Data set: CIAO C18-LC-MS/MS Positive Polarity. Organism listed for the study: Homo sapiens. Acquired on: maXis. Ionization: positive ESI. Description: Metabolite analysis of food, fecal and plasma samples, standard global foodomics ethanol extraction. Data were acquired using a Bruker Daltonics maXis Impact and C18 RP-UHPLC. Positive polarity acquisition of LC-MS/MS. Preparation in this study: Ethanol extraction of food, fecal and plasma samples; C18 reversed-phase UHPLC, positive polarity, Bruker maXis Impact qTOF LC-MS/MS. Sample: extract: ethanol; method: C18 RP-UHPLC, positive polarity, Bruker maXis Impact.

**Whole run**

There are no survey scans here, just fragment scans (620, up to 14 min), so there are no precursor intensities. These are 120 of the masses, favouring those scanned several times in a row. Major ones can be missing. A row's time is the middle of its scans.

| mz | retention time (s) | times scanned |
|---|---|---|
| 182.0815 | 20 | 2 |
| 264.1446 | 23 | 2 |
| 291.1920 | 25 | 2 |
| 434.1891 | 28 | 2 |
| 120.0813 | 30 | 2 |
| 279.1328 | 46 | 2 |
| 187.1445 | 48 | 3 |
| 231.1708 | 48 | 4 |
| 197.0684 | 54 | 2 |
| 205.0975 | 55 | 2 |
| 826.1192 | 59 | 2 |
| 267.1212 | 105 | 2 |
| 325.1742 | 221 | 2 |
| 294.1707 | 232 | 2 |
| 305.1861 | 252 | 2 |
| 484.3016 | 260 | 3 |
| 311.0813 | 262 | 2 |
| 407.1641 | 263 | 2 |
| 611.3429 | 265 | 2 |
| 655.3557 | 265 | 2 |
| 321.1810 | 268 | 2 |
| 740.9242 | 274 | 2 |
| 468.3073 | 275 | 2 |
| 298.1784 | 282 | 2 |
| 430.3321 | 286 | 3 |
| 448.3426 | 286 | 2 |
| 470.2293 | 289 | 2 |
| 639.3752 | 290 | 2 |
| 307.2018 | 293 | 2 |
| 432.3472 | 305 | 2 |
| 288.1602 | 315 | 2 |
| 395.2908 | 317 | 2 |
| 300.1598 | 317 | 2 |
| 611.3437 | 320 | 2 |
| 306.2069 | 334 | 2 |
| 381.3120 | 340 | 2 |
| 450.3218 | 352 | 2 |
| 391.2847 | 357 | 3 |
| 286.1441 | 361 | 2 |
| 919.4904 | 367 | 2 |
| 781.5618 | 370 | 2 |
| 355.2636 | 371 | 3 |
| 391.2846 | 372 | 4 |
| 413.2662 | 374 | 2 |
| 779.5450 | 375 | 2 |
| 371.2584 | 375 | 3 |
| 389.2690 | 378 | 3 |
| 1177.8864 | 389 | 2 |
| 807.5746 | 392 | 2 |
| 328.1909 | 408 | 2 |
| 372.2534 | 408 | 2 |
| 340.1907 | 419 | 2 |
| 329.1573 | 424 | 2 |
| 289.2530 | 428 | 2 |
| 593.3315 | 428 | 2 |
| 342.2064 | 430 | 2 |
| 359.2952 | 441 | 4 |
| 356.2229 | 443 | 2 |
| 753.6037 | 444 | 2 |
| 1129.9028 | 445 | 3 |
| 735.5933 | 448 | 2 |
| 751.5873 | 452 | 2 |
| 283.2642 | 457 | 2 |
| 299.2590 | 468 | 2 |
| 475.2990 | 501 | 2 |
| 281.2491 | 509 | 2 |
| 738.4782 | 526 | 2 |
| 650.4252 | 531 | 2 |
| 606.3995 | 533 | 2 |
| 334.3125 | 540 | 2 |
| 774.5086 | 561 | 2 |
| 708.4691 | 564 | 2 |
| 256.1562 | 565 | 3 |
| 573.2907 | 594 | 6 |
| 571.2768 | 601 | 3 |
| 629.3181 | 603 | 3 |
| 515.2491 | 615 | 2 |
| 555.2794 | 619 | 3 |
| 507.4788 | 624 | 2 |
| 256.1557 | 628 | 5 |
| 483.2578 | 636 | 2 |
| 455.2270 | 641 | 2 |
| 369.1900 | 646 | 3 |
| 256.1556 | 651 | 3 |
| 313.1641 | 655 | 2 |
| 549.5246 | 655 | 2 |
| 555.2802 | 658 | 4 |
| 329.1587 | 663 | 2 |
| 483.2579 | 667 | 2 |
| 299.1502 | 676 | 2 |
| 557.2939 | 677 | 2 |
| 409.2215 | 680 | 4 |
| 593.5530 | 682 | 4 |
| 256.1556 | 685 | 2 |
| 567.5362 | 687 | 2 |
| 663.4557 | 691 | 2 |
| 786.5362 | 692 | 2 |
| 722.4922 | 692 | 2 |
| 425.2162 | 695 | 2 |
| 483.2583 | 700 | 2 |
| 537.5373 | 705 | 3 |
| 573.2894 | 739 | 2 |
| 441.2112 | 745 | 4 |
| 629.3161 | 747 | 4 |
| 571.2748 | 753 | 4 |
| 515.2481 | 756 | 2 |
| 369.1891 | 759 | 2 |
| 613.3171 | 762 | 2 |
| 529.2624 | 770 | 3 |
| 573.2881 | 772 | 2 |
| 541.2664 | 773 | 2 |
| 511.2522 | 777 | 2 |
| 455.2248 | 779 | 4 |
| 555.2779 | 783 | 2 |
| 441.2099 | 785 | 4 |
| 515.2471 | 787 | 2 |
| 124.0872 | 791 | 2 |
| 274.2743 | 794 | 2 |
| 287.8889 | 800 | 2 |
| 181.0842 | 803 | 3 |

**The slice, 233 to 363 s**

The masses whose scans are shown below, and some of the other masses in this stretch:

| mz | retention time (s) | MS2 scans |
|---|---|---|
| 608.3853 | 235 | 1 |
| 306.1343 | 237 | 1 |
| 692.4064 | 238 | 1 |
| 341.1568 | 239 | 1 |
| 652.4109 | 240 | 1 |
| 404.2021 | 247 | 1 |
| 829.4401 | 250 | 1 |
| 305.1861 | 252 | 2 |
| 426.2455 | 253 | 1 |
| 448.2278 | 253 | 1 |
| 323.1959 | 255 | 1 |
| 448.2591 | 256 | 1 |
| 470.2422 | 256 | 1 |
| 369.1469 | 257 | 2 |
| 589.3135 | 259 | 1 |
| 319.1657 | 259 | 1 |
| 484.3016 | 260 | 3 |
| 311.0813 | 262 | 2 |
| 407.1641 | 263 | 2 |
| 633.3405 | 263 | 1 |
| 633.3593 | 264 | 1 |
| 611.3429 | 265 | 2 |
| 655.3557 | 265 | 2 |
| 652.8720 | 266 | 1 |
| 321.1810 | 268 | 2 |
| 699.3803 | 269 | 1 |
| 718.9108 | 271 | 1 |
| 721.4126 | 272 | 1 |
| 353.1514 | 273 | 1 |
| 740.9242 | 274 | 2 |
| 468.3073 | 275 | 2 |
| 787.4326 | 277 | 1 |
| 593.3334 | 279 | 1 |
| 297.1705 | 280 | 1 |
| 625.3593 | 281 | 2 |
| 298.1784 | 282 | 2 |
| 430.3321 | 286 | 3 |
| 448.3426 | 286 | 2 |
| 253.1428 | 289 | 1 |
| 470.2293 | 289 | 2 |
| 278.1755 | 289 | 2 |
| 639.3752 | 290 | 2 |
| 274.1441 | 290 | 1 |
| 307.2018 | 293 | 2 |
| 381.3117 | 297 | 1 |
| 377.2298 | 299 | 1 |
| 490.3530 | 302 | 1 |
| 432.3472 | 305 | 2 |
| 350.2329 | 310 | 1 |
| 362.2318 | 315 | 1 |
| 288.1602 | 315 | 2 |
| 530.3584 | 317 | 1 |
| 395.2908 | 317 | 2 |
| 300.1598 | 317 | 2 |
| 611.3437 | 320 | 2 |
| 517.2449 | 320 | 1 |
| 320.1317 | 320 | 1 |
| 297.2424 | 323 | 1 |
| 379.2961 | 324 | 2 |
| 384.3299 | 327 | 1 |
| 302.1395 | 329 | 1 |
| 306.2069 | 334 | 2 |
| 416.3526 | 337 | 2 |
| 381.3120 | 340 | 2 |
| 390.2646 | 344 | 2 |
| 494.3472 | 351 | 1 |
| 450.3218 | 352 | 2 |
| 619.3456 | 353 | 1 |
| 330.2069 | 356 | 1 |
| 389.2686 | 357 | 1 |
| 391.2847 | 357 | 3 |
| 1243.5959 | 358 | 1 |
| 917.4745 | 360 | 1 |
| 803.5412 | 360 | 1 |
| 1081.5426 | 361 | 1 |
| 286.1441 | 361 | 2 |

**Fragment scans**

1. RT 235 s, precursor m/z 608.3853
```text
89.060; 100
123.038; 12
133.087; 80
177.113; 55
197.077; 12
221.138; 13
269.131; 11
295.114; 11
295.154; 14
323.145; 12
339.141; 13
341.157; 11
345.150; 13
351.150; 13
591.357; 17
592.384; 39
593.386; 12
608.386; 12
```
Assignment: Likely HO-PEG13-OH, OCCOCCOCCOCCOCCOCCOCCOCCOCCOCCOCCOCCOCCO (C26H54O14, [M+NH4]+). (p = 0.85).
Peak assignments:
  m/z 89.060 C4H9O2+ (*CCOCCO)
  m/z 133.087 C6H13O3+ (*CCOCCOCCO)
  m/z 177.113 C8H17O4+ (*CCOCCOCCOCCO)
  m/z 221.138 C10H21O5+ (*CCOCCOCCOCCOCCO)
  m/z 295.154 C16H23O5+
  m/z 608.386 precursor
Candidates for C26H54O14 [M+NH4]+, with the chance of each:
  HO-PEG13-OH, OCCOCCOCCOCCOCCOCCOCCOCCOCCOCCOCCOCCOCCO (0.85)
  something else (0.15)

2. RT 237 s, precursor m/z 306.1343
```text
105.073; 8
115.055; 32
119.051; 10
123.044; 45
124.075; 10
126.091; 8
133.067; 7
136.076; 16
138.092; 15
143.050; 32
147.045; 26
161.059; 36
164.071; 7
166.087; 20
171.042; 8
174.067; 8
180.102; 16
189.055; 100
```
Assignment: Tentative composition C16H20NO5+. (p = 0.84).
Peak assignments:
  m/z 115.055 C9H7+ (loss of C7H13NO5)
  m/z 124.075 C7H10NO+ (loss of C9H10O4)
  m/z 136.076 C8H10NO+ (loss of C8H10O4)
  m/z 138.092 C8H12NO+ (loss of C8H8O4)
  m/z 143.050 C10H7O+ (loss of C6H13NO4)
  m/z 147.045 C9H7O2+ (loss of C7H13NO3)
  m/z 161.059 C10H9O2+ (loss of C6H11NO3)
  m/z 164.071 C9H10NO2+ (loss of C7H10O3)
  m/z 166.087 C9H12NO2+ (loss of C7H8O3)
  m/z 180.102 C10H14NO2+ (loss of C6H6O3)
  m/z 189.055 C11H9O3+ (loss of C5H11NO2)

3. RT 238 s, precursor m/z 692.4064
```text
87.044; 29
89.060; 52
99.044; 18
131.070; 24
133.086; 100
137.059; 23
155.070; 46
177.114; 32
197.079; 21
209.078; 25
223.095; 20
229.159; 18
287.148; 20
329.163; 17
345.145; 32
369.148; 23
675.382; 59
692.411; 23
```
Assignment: Ion C30H62NO16+, likely [M+NH4]+ of C30H58O16; structure open. A better scan would help confirm this. (p = 0.86).
Peak assignments:
  m/z 87.044 C4H7O2+
  m/z 89.060 C4H9O2+
  m/z 99.044 C5H7O2+
  m/z 131.070 C6H11O3+
  m/z 133.086 C6H13O3+
  m/z 155.070 C8H11O3+
  m/z 229.159 C16H21O+
  m/z 329.163 C19H23NO4+•
  m/z 369.148 C25H21O3+
  m/z 675.382 C30H59O16+ (loss of NH3)
  m/z 692.411 precursor
Candidates for C30H58O16 [M+NH4]+, with the chance of each:
  OCCOCCOCCOCCOCCOCCOC1COC2C(OCCOCCOCCOCCOCCOCCO)COC12 (in silico) (0.07)
  O=C(O)CCCCC(=O)OCCOCCOCCOCCOCCOCCOCCOCCOCCOCCOCCOCCO (0.03)
  O=C(CCCCC(=O)OCCOCCOCCOCCOCCOCCO)OCCOCCOCCOCCOCCOCCO (in silico) (0.03)
  something else (0.87)

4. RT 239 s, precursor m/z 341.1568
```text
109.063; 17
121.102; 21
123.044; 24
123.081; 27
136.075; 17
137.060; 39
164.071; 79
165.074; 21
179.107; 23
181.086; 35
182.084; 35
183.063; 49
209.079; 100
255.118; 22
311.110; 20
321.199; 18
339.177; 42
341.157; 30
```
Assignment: Tentative composition C15H26NaO7+. The call may need more than this one scan.

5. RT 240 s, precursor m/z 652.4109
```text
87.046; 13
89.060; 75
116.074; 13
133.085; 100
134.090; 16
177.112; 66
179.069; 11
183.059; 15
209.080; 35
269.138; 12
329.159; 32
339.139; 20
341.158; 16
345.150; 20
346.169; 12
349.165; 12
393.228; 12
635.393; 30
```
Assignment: Likely HO-PEG14-OH, OCCOCCOCCOCCOCCOCCOCCOCCOCCOCCOCCOCCOCCOCCO (C28H58O15, [M+NH4]+). (p = 0.85). Likely class: Organooxygen compounds.
Peak assignments:
  m/z 89.060 C4H9O2+ (*CCOCCO)
  m/z 133.085 C6H13O3+ (*CCOCCOCCO)
  m/z 177.112 C8H17O4+ (*CCOCCOCCOCCO)
  m/z 269.138 C14H21O5+
  m/z 349.165 C19H25O6+
Candidates for C28H58O15 [M+NH4]+, with the chance of each:
  HO-PEG14-OH, OCCOCCOCCOCCOCCOCCOCCOCCOCCOCCOCCOCCOCCOCCO (0.85)
  something else (0.15)

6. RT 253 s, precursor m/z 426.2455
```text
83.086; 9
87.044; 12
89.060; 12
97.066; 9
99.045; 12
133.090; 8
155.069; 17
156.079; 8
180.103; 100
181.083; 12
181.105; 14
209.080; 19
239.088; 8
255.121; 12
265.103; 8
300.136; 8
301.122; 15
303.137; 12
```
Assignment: By mass alone: 99.045 C5H7O2+, 97.066 C6H9O+, 89.060 C4H9O2+, 87.044 C4H7O2+, 83.086 C6H11+. No formula scored well. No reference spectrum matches.

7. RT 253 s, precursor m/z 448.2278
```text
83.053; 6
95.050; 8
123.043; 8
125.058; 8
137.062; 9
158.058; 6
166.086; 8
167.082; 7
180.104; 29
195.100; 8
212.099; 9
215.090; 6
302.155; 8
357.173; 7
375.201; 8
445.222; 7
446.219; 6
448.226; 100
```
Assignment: By mass alone: 95.050 C6H7O+. No formula scored well. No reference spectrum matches.

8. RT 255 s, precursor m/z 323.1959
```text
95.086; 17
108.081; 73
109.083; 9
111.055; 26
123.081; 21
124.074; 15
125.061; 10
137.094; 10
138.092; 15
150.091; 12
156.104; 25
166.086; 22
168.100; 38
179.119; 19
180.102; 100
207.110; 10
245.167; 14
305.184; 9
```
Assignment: Tentative composition C17H27N2O4+. (p = 0.64).
Peak assignments:
  m/z 95.086 C7H11+
  m/z 108.081 C7H10N+
  m/z 111.055 C5H7N2O+
  m/z 125.061 C7H9O2+ (loss of C10H18N2O2)
  m/z 138.092 C8H12NO+ (loss of C9H15NO3)
  m/z 150.091 C9H12NO+ (loss of C8H15NO3)
  m/z 179.119 C10H15N2O+ (loss of C7H12O3)
  m/z 180.102 C10H14NO2+ (loss of C7H13NO2)
  m/z 245.167 C15H21N2O+ (loss of C2H6O3)

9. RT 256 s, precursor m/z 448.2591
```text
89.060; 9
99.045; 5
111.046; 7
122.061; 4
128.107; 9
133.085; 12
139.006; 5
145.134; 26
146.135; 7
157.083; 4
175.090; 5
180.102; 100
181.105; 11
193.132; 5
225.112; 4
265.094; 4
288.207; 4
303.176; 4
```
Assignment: By mass alone: 145.134 C7H17N2O+, 89.060 C4H9O2+. No formula scored well. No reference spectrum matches.

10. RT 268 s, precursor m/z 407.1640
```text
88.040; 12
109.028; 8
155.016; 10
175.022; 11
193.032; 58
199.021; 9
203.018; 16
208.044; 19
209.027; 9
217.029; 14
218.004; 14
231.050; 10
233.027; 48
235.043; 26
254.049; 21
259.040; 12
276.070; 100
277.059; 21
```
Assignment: Ion C20H27N2O5S+, likely [M+H]+ of C20H26N2O5S; structure open. (p = 0.82).
Peak assignments:
  m/z 88.040 C3H6NO2+
  m/z 109.028 C6H5O2+
  m/z 155.016 C7H7O2S+
  m/z 175.022 C10H7OS+
  m/z 193.032 C10H9O2S+
  m/z 203.018 C11H7O2S+
  m/z 208.044 C10H10NO2S+ (loss of C10H17NO3)
  m/z 209.027 C10H9O3S+ (loss of C10H18N2O2)
  m/z 218.004 C11H6O3S+•
  m/z 233.027 C12H9O3S+ (loss of C8H18N2O2)
  m/z 235.043 C12H11O3S+ (loss of C8H16N2O2)
  m/z 254.049 C11H12NO4S+ (loss of C9H15NO)
  m/z 259.040 C9H11N2O5S+ (loss of C11H16)
  m/z 276.070 C14H14NO3S+ (loss of C6H13NO2)

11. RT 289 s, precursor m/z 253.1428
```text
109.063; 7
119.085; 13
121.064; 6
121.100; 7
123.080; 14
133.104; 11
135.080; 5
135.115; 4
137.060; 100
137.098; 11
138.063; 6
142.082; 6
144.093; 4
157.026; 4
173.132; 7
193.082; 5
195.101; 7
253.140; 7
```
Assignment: Tentative composition C14H21O4+. The call may need more than this one scan. (p = 0.53).
Peak assignments:
  m/z 119.085 C9H11+ (loss of C5H10O4)
  m/z 173.132 C13H17+ (loss of CH4O4)

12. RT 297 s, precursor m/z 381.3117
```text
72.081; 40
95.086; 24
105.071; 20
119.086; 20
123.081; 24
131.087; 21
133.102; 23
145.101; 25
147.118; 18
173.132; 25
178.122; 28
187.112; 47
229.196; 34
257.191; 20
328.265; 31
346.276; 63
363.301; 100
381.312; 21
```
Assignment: Tentative composition C22H41N2O3+. (p = 0.84).
Peak assignments:
  m/z 72.081 C4H10N+
  m/z 95.086 C7H11+
  m/z 105.071 C8H9+
  m/z 119.086 C9H11+
  m/z 133.102 C10H13+
  m/z 145.101 C11H13+
  m/z 147.118 C11H15+
  m/z 173.132 C13H17+
  m/z 187.112 C13H15O+
  m/z 328.265 C22H34NO+ (loss of 2 H2O + NH3)
  m/z 346.276 C22H36NO2+ (loss of H2O + NH3)
  m/z 363.301 C22H39N2O2+ (loss of H2O)
  m/z 381.312 precursor

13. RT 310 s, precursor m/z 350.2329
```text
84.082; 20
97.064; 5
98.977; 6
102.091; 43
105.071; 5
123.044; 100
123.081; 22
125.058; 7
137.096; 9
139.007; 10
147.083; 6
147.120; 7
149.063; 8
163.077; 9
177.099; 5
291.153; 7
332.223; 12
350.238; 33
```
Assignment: Ion C20H32NO4+, likely [M+H]+ of C20H31NO4; structure open. (p = 0.77).
Peak assignments:
  m/z 84.082 C5H10N+
  m/z 97.064 C6H9O+
  m/z 102.091 C5H12NO+
  m/z 105.071 C8H9+
  m/z 137.096 C9H13O+
  m/z 332.223 C20H30NO3+ (loss of H2O)
  m/z 350.238 precursor

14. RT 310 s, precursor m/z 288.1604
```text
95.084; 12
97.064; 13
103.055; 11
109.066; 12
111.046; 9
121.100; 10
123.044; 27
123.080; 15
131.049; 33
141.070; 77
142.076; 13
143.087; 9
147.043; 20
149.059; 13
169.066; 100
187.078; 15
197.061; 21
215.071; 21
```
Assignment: The ion is C17H22NO3+. (p = 0.97).
Peak assignments:
  m/z 103.055 C8H7+ (loss of C9H15NO3)
  m/z 109.066 C7H9O+ (loss of C10H13NO2)
  m/z 131.049 C9H7O+ (loss of C8H15NO2)
  m/z 141.070 C11H9+ (loss of C6H13NO3)
  m/z 149.059 C9H9O2+ (loss of C8H13NO)
  m/z 169.066 C12H9O+ (loss of C5H13NO2)
  m/z 215.071 C13H11O3+ (loss of C4H11N)

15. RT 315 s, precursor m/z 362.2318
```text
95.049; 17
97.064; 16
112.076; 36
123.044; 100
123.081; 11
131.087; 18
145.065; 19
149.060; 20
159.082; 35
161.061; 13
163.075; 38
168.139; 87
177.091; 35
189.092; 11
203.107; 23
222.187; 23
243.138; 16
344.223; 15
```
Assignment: Tentative composition C21H32NO4+. (p = 0.52).
Peak assignments:
  m/z 95.049 C6H7O+
  m/z 97.064 C6H9O+
  m/z 112.076 C6H10NO+
  m/z 145.065 C10H9O+
  m/z 149.060 C9H9O2+
  m/z 159.082 C11H11O+
  m/z 168.139 C10H18NO+ (loss of C11H14O3)
  m/z 177.091 C11H13O2+ (loss of C10H19NO2)
  m/z 189.092 C12H13O2+ (loss of C9H19NO2)
  m/z 203.107 C13H15O2+ (loss of C8H17NO2)
  m/z 222.187 C14H24NO+ (loss of C7H8O3)
  m/z 243.138 C16H19O2+ (loss of C5H13NO2)
  m/z 344.223 C21H30NO3+ (loss of H2O)

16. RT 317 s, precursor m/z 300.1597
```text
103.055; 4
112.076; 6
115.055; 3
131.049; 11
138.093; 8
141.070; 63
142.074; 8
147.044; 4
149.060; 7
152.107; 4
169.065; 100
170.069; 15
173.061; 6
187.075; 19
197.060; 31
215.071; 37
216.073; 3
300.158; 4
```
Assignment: The ion is C18H22NO3+. (p = 1.00).
Peak assignments:
  m/z 103.055 C8H7+ (loss of C10H15NO3)
  m/z 112.076 C6H10NO+ (loss of C12H12O2)
  m/z 131.049 C9H7O+ (loss of C9H15NO2)
  m/z 138.093 C8H12NO+ (loss of C10H10O2)
  m/z 141.070 C11H9+ (loss of C7H13NO3)
  m/z 149.060 C9H9O2+ (loss of C9H13NO)
  m/z 169.065 C12H9O+ (loss of C6H13NO2)
  m/z 173.061 C11H9O2+ (loss of C7H13NO)
  m/z 187.075 C12H11O2+ (loss of C6H11NO)
  m/z 197.060 C13H9O2+ (loss of C5H13NO)
  m/z 215.071 C13H11O3+ (loss of C5H11N)
  m/z 300.158 precursor

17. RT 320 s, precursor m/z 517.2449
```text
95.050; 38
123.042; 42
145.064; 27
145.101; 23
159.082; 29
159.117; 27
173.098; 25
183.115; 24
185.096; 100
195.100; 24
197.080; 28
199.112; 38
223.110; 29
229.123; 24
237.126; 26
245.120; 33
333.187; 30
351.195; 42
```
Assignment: Ion C28H37O9+, likely [M+H]+ of C28H36O9; structure open. A better scan would help confirm this. (p = 0.90).
Peak assignments:
  m/z 95.050 C6H7O+
  m/z 145.101 C11H13+
  m/z 159.082 C11H11O+
  m/z 159.117 C12H15+
  m/z 185.096 C13H13O+
  m/z 199.112 C14H15O+
  m/z 229.123 C15H17O2+
  m/z 333.187 C23H25O2+ (loss of C5H12O7)
  m/z 351.195 C23H27O3+ (loss of C5H10O6)

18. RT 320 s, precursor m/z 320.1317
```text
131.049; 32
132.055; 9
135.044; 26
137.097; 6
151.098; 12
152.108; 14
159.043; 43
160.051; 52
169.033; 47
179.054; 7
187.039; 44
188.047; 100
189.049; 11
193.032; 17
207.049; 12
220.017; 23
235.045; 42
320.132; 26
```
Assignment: Ion C17H22NO3S+, likely [M+H]+ of C17H21NO3S; structure open. (p = 0.92).
Peak assignments:
  m/z 131.049 C9H7O+ (loss of C8H15NO2S)
  m/z 135.044 C8H7O2+ (loss of C9H15NOS)
  m/z 137.097 C9H13O+ (loss of C8H9NO2S)
  m/z 152.108 C9H14NO+ (loss of C8H8O2S)
  m/z 160.051 C10H8O2+•
  m/z 169.033 C8H9O2S+ (loss of C9H13NO)
  m/z 179.054 C10H11OS+ (loss of C7H11NO2)
  m/z 187.039 C11H7O3+ (loss of C6H15NS)
  m/z 188.047 C11H8O3+•
  m/z 193.032 C10H9O2S+ (loss of C7H13NO)
  m/z 207.049 C11H11O2S+ (loss of C6H11NO)
  m/z 320.132 precursor

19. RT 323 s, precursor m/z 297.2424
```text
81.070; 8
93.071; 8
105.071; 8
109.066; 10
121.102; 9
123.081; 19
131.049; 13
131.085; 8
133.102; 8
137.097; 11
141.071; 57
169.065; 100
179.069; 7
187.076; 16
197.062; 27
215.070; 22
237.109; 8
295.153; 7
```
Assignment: Tentative composition C18H33O3+. Much of the strong signal is not assigned to this ion.

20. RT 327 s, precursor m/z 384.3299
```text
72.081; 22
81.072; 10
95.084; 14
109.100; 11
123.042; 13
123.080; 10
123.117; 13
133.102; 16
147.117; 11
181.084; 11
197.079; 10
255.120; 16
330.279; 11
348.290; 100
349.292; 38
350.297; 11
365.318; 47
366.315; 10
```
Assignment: By mass alone: 147.117 C11H15+, 133.102 C10H13+, 123.117 C9H15+, 72.081 C4H10N+. No formula scored well. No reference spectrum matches.

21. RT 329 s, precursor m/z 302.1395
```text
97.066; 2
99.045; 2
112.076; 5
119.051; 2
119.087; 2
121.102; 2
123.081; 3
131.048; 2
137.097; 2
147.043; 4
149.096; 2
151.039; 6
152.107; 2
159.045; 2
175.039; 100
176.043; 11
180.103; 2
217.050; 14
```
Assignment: The ion is C17H20NO4+. (p = 1.00).
Peak assignments:
  m/z 112.076 C6H10NO+ (loss of C11H10O3)
  m/z 151.039 C8H7O3+ (loss of C9H13NO)
  m/z 175.039 C10H7O3+ (loss of C7H13NO)
  m/z 217.050 C12H9O4+ (loss of C5H11N)

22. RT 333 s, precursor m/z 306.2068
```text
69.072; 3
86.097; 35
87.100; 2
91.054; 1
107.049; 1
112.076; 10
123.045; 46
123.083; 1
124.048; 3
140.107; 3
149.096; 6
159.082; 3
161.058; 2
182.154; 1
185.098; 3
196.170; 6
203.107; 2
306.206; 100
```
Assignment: The ion is C18H28NO3+. (p = 1.00).
Peak assignments:
  m/z 86.097 C5H12N+
  m/z 112.076 C6H10NO+ (loss of C12H18O2)
  m/z 140.107 C8H14NO+ (loss of C10H14O2)
  m/z 149.096 C10H13O+ (loss of C8H15NO2)
  m/z 159.082 C11H11O+ (loss of C7H17NO2)
  m/z 196.170 C12H22NO+ (loss of C6H6O2)
  m/z 203.107 C13H15O2+ (loss of C5H13NO)
  m/z 306.206 precursor

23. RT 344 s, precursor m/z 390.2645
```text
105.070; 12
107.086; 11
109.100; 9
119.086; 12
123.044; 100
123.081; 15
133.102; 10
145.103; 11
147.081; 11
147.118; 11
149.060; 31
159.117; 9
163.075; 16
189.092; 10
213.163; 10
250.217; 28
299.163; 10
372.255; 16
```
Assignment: The ion is C23H36NO4+. (p = 0.98).
Peak assignments:
  m/z 105.070 C8H9+
  m/z 107.086 C8H11+
  m/z 119.086 C9H11+
  m/z 133.102 C10H13+
  m/z 147.081 C10H11O+
  m/z 147.118 C11H15+
  m/z 149.060 C9H9O2+
  m/z 159.117 C12H15+
  m/z 163.075 C10H11O2+
  m/z 189.092 C12H13O2+
  m/z 250.217 C16H28NO+ (loss of C7H8O3)
  m/z 372.255 C23H34NO3+ (loss of H2O)

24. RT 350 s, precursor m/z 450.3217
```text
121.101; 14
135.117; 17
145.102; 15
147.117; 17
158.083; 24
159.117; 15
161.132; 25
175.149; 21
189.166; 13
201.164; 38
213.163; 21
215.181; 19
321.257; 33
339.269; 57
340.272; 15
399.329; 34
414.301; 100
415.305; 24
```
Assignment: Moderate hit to glycodeoxycholic acid, C(=O)(CCC(C)C1CCC2C3CCC4CC(O)CCC4(C)C3CC(O)C12C)NCC(=O)O; C26H43NO5 as [M+H]+. The formula is firmer than the structure.
Peak assignments:
  m/z 121.101 C9H13+
  m/z 135.117 C10H15+
  m/z 145.102 C11H13+
  m/z 147.117 C11H15+
  m/z 159.117 C12H15+
  m/z 161.132 C12H17+
  m/z 175.149 C13H19+
  m/z 201.164 C15H21+
  m/z 215.181 C16H23+
  m/z 321.257 C24H33+
  m/z 339.269 C24H35O+
  m/z 414.301 C26H40NO3+ (loss of 2 H2O)

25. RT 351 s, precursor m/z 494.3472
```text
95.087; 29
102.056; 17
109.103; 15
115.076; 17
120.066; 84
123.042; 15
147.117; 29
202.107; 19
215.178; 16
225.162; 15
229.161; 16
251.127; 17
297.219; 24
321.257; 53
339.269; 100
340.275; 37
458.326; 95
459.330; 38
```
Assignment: Precursor loses 2 H2O to 458.326. By mass alone: 147.117 C11H15+, 120.066 C4H10NO3+, 102.056 C4H8NO2+. No formula scored well. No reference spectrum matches.

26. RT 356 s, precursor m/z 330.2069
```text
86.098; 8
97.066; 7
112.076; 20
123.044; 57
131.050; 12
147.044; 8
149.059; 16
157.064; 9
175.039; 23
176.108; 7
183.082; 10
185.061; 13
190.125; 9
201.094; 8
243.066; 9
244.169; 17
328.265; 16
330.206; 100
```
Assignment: The ion is C20H28NO3+. (p = 0.96).
Peak assignments:
  m/z 97.066 C6H9O+
  m/z 112.076 C6H10NO+
  m/z 131.050 C9H7O+ (loss of C11H21NO2)
  m/z 147.044 C9H7O2+ (loss of C11H21NO)
  m/z 149.059 C9H9O2+ (loss of C11H19NO)
  m/z 175.039 C10H7O3+ (loss of C10H21N)
  m/z 176.108 C11H14NO+ (loss of C9H14O2)
  m/z 183.082 C13H11O+ (loss of C7H17NO2)
  m/z 185.061 C12H9O2+ (loss of C8H19NO)
  m/z 244.169 C16H22NO+ (loss of C4H6O2)
  m/z 330.206 precursor

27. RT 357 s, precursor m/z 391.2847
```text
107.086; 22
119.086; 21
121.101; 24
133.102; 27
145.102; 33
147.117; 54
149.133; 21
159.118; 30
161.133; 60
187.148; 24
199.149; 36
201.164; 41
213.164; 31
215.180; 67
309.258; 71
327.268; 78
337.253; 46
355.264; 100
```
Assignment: C24H38O4, seen as [M+H]+. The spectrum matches 12-Ketolithocholic acid, CC(CCC(=O)O)C1CCC2C3CCC4CC(O)CCC4(C)C3CC(=O)C12C (MSI level 2).
Peak assignments:
  m/z 107.086 C8H11+
  m/z 119.086 C9H11+
  m/z 121.101 C9H13+
  m/z 133.102 C10H13+
  m/z 145.102 C11H13+
  m/z 147.117 C11H15+
  m/z 149.133 C11H17+
  m/z 159.118 C12H15+
  m/z 161.133 C12H17+
  m/z 187.148 C14H19+
  m/z 199.149 C15H19+ (loss of C9H20O4)
  m/z 201.164 C15H21+ (loss of C9H18O4)
  m/z 213.164 C16H21+ (loss of C8H18O4)
  m/z 215.180 C16H23+ (loss of C8H16O4)
  m/z 309.258 C23H33+
  m/z 327.268 C23H35O+ (loss of CH2O2 + H2O)
  m/z 337.253 C24H33O+ (loss of 3 H2O)
  m/z 355.264 C24H35O2+ (loss of 2 H2O)

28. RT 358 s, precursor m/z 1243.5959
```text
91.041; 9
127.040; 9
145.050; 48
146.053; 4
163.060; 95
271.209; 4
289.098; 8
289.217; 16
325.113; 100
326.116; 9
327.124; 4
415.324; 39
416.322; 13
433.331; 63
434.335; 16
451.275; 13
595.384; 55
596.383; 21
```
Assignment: Ion C57H95O29+, likely [M+H]+ of C57H94O29; structure open. (p = 0.91). Likely class: Steroids and steroid derivatives.
Peak assignments:
  m/z 127.040 C6H7O3+
  m/z 145.050 C6H9O4+
  m/z 163.060 C6H11O5+
  m/z 289.217 C19H29O2+
  m/z 325.113 C12H21O10+
  m/z 433.331 C27H45O4+
Candidates for C57H94O29 [M+H]+, with the chance of each:
  CC1=C(CCC(C)COC2OC(CO)C(O)C(O)C2O)OC2CC3C4CCC5CC(OC6OC(CO)C(OC7OC(CO)C(O)C(OC8OC(CO)C(O)C(O)C8O)C7OC7OC(CO)C(O)C(O)C7O)C(O)C6O)C(O)CC5(C)C4CCC3(C)C12 (0.07)
  CC1CCC2(OC1)OC1CC3C4CCC5CC(OC6OC(CO)C(O)C(OC7OC(CO)C(OC8OC(CO)C(O)C(OC9OC(CO)C(O)C(O)C9O)C8OC8OC(CO)C(O)C(O)C8O)C(O)C7O)C6O)C(O)CC5(C)C4CCC3(C)C1C2C (0.06)
  CC1CCC2(OC1)OC1CC3C4CCC5CC(OC6OC(CO)C(OC7OC(CO)C(O)C(OC8OC(CO)C(O)C(OC9OC(CO)C(O)C(O)C9O)C8O)C7OC7OC(CO)C(O)C(O)C7O)C(O)C6O)C(O)CC5(C)C4CCC3(C)C1C2C (0.03)
  something else (0.84)

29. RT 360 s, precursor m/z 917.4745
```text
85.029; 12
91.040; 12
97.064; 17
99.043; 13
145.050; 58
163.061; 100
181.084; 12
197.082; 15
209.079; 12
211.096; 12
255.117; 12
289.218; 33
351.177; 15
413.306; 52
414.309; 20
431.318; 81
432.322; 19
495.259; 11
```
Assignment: The ion is C45H73O19+. (p = 0.98).
Peak assignments:
  m/z 85.029 C4H5O2+
  m/z 145.050 C6H9O4+
  m/z 163.061 C6H11O5+
  m/z 289.218 C19H29O2+
  m/z 351.177 C26H23O+
  m/z 413.306 C27H41O3+
  m/z 431.318 C27H43O4+
  m/z 495.259 C26H39O9+
Candidates for C45H72O19 [M+H]+, with the chance of each:
  C=C1CCC2(OC1)OC1CC3C4CCC5CC(OC6OC(CO)C(OC7OC(CO)C(O)C(O)C7OC7OC(CO)C(O)C(O)C7O)C(O)C6O)C(O)CC5(C)C4CCC3(C)C1C2C (0.07)
  C=C(CCC1=C(C)C2C(CC3C4CCC5CC(OC6OC(CO)C(O)C(O)C6OC6OC(CO)C(O)C(O)C6O)C(O)CC5(C)C4CCC32C)O1)COC1OC(CO)C(O)C(O)C1O (0.04)
  something else (0.89)

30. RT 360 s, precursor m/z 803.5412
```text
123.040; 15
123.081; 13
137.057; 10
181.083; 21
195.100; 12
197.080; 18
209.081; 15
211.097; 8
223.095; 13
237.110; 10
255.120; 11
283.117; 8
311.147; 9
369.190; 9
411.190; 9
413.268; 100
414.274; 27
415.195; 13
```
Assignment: Elutes with scan 27, and together they fit one molecule, C24H38O4, as [M+H]+ there and [2M+Na]+ here. The ion is then C48H76NaO8+.
Peak assignments:
  m/z 181.083 C8H14NaO3+
  m/z 195.100 C9H16NaO3+
  m/z 211.097 C11H15O4+
  m/z 223.095 C10H16NaO4+
  m/z 237.110 C11H18NaO4+
  m/z 311.147 C14H24NaO6+
  m/z 369.190 C17H30NaO7+

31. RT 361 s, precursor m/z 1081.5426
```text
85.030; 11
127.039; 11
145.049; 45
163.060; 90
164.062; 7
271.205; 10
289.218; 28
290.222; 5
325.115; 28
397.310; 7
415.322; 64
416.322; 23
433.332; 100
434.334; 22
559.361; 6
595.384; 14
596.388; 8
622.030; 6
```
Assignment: The ion is C51H85O24+. (p = 0.99).
Peak assignments:
  m/z 85.030 C4H5O2+
  m/z 127.039 C6H7O3+
  m/z 145.049 C6H9O4+
  m/z 163.060 C6H11O5+
  m/z 289.218 C19H29O2+
  m/z 325.115 C12H21O10+
  m/z 397.310 C27H41O2+
  m/z 415.322 C27H43O3+
  m/z 433.332 C27H45O4+
  m/z 595.384 C33H55O9+

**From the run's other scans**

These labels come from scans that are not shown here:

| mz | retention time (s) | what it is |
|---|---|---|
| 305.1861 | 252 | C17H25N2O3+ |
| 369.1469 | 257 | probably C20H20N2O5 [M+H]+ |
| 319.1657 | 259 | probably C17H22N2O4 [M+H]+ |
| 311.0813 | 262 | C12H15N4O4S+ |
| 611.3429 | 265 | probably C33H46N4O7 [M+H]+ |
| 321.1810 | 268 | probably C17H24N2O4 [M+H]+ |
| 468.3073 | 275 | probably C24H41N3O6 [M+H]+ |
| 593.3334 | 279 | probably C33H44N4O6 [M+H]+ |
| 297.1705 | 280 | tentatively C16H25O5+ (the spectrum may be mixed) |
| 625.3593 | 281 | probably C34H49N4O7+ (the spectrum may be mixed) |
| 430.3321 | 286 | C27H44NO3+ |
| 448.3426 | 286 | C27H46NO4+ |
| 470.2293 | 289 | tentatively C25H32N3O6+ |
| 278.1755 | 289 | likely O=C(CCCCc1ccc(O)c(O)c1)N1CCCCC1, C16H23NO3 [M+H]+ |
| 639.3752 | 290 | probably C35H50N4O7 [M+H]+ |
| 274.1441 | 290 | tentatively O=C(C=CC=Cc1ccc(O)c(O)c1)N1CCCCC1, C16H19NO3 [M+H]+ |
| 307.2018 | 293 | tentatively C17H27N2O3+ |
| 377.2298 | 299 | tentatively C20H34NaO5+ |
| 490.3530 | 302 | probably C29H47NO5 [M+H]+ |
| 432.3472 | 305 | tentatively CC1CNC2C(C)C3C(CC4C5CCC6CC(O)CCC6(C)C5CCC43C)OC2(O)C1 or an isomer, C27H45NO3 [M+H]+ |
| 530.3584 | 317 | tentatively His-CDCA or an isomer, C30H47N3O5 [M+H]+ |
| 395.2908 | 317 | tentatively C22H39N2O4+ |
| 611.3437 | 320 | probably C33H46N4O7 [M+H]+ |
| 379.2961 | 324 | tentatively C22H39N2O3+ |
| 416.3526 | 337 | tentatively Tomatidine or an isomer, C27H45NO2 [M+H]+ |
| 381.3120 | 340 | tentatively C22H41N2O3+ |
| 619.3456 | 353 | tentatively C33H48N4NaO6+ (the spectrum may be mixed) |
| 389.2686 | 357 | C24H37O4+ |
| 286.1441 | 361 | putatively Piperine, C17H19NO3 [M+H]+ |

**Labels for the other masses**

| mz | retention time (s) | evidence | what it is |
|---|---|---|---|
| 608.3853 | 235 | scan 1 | likely HO-PEG13-OH, C26H54O14 [M+NH4]+, usually a lab contaminant |
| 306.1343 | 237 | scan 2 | tentatively C16H20NO5+ |
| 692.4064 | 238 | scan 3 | probably C30H58O16 [M+NH4]+ |
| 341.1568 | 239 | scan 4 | tentatively C15H26NaO7+ |
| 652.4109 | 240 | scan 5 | likely HO-PEG14-OH, C28H58O15 [M+NH4]+, usually a lab contaminant |
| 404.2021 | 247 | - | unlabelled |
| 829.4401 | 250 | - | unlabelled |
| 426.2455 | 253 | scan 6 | unlabelled |
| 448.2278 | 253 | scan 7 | unlabelled |
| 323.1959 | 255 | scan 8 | tentatively C17H27N2O4+ |
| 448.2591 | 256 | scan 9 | unlabelled |
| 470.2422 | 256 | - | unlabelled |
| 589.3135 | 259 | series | likely an ethoxylated polymer, one of a series 44.026 Da apart in neutral mass |
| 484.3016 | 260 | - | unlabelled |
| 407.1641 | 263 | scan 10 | probably C20H26N2O5S [M+H]+ |
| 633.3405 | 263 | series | likely an ethoxylated polymer, one of a series 44.026 Da apart in neutral mass |
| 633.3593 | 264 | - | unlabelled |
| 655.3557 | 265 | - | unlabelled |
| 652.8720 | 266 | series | likely an ethoxylated polymer, one of a series 44.026 Da apart in neutral mass |
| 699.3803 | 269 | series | likely an ethoxylated polymer, one of a series 44.026 Da apart in neutral mass |
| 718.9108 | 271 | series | likely an ethoxylated polymer, one of a series 44.026 Da apart in neutral mass |
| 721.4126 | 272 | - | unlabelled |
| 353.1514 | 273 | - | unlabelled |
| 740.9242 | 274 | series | likely an ethoxylated polymer, one of a series 44.026 Da apart in neutral mass |
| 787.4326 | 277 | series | likely an ethoxylated polymer, one of a series 44.026 Da apart in neutral mass |
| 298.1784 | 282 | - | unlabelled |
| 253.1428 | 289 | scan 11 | tentatively C14H21O4+ |
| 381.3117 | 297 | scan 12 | tentatively C22H41N2O3+ |
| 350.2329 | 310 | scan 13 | probably C20H31NO4 [M+H]+ |
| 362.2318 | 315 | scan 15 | tentatively C21H32NO4+ |
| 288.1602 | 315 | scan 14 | C17H22NO3+ |
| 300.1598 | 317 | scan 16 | C18H22NO3+ |
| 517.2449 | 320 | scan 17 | probably C28H36O9 [M+H]+ |
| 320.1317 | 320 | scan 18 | probably C17H21NO3S [M+H]+ |
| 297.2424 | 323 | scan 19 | tentatively C18H33O3+ (the spectrum may be mixed) |
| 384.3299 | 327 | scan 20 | unlabelled |
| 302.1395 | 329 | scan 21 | C17H20NO4+ |
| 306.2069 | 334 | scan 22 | C18H28NO3+ |
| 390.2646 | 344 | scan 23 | C23H36NO4+ |
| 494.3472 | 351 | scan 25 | unlabelled |
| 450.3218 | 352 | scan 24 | tentatively glycodeoxycholic acid or an isomer, C26H43NO5 [M+H]+ |
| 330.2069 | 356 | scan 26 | C20H28NO3+ |
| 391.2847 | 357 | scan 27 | putatively 12-Ketolithocholic acid, C24H38O4 [M+H]+ |
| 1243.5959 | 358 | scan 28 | probably C57H94O29 [M+H]+ |
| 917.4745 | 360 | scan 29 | C45H73O19+ |
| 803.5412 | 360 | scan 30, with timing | probably [2M+Na]+ of the molecule that gives 391.2847 (putatively 12-Ketolithocholic acid) |
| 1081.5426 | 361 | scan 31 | C51H85O24+ |

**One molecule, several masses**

- At 357 s, 2 masses probably come from one molecule, putatively 12-Ketolithocholic acid (C24H38O4): 391.2847 [M+H]+ and 803.5412 [2M+Na]+.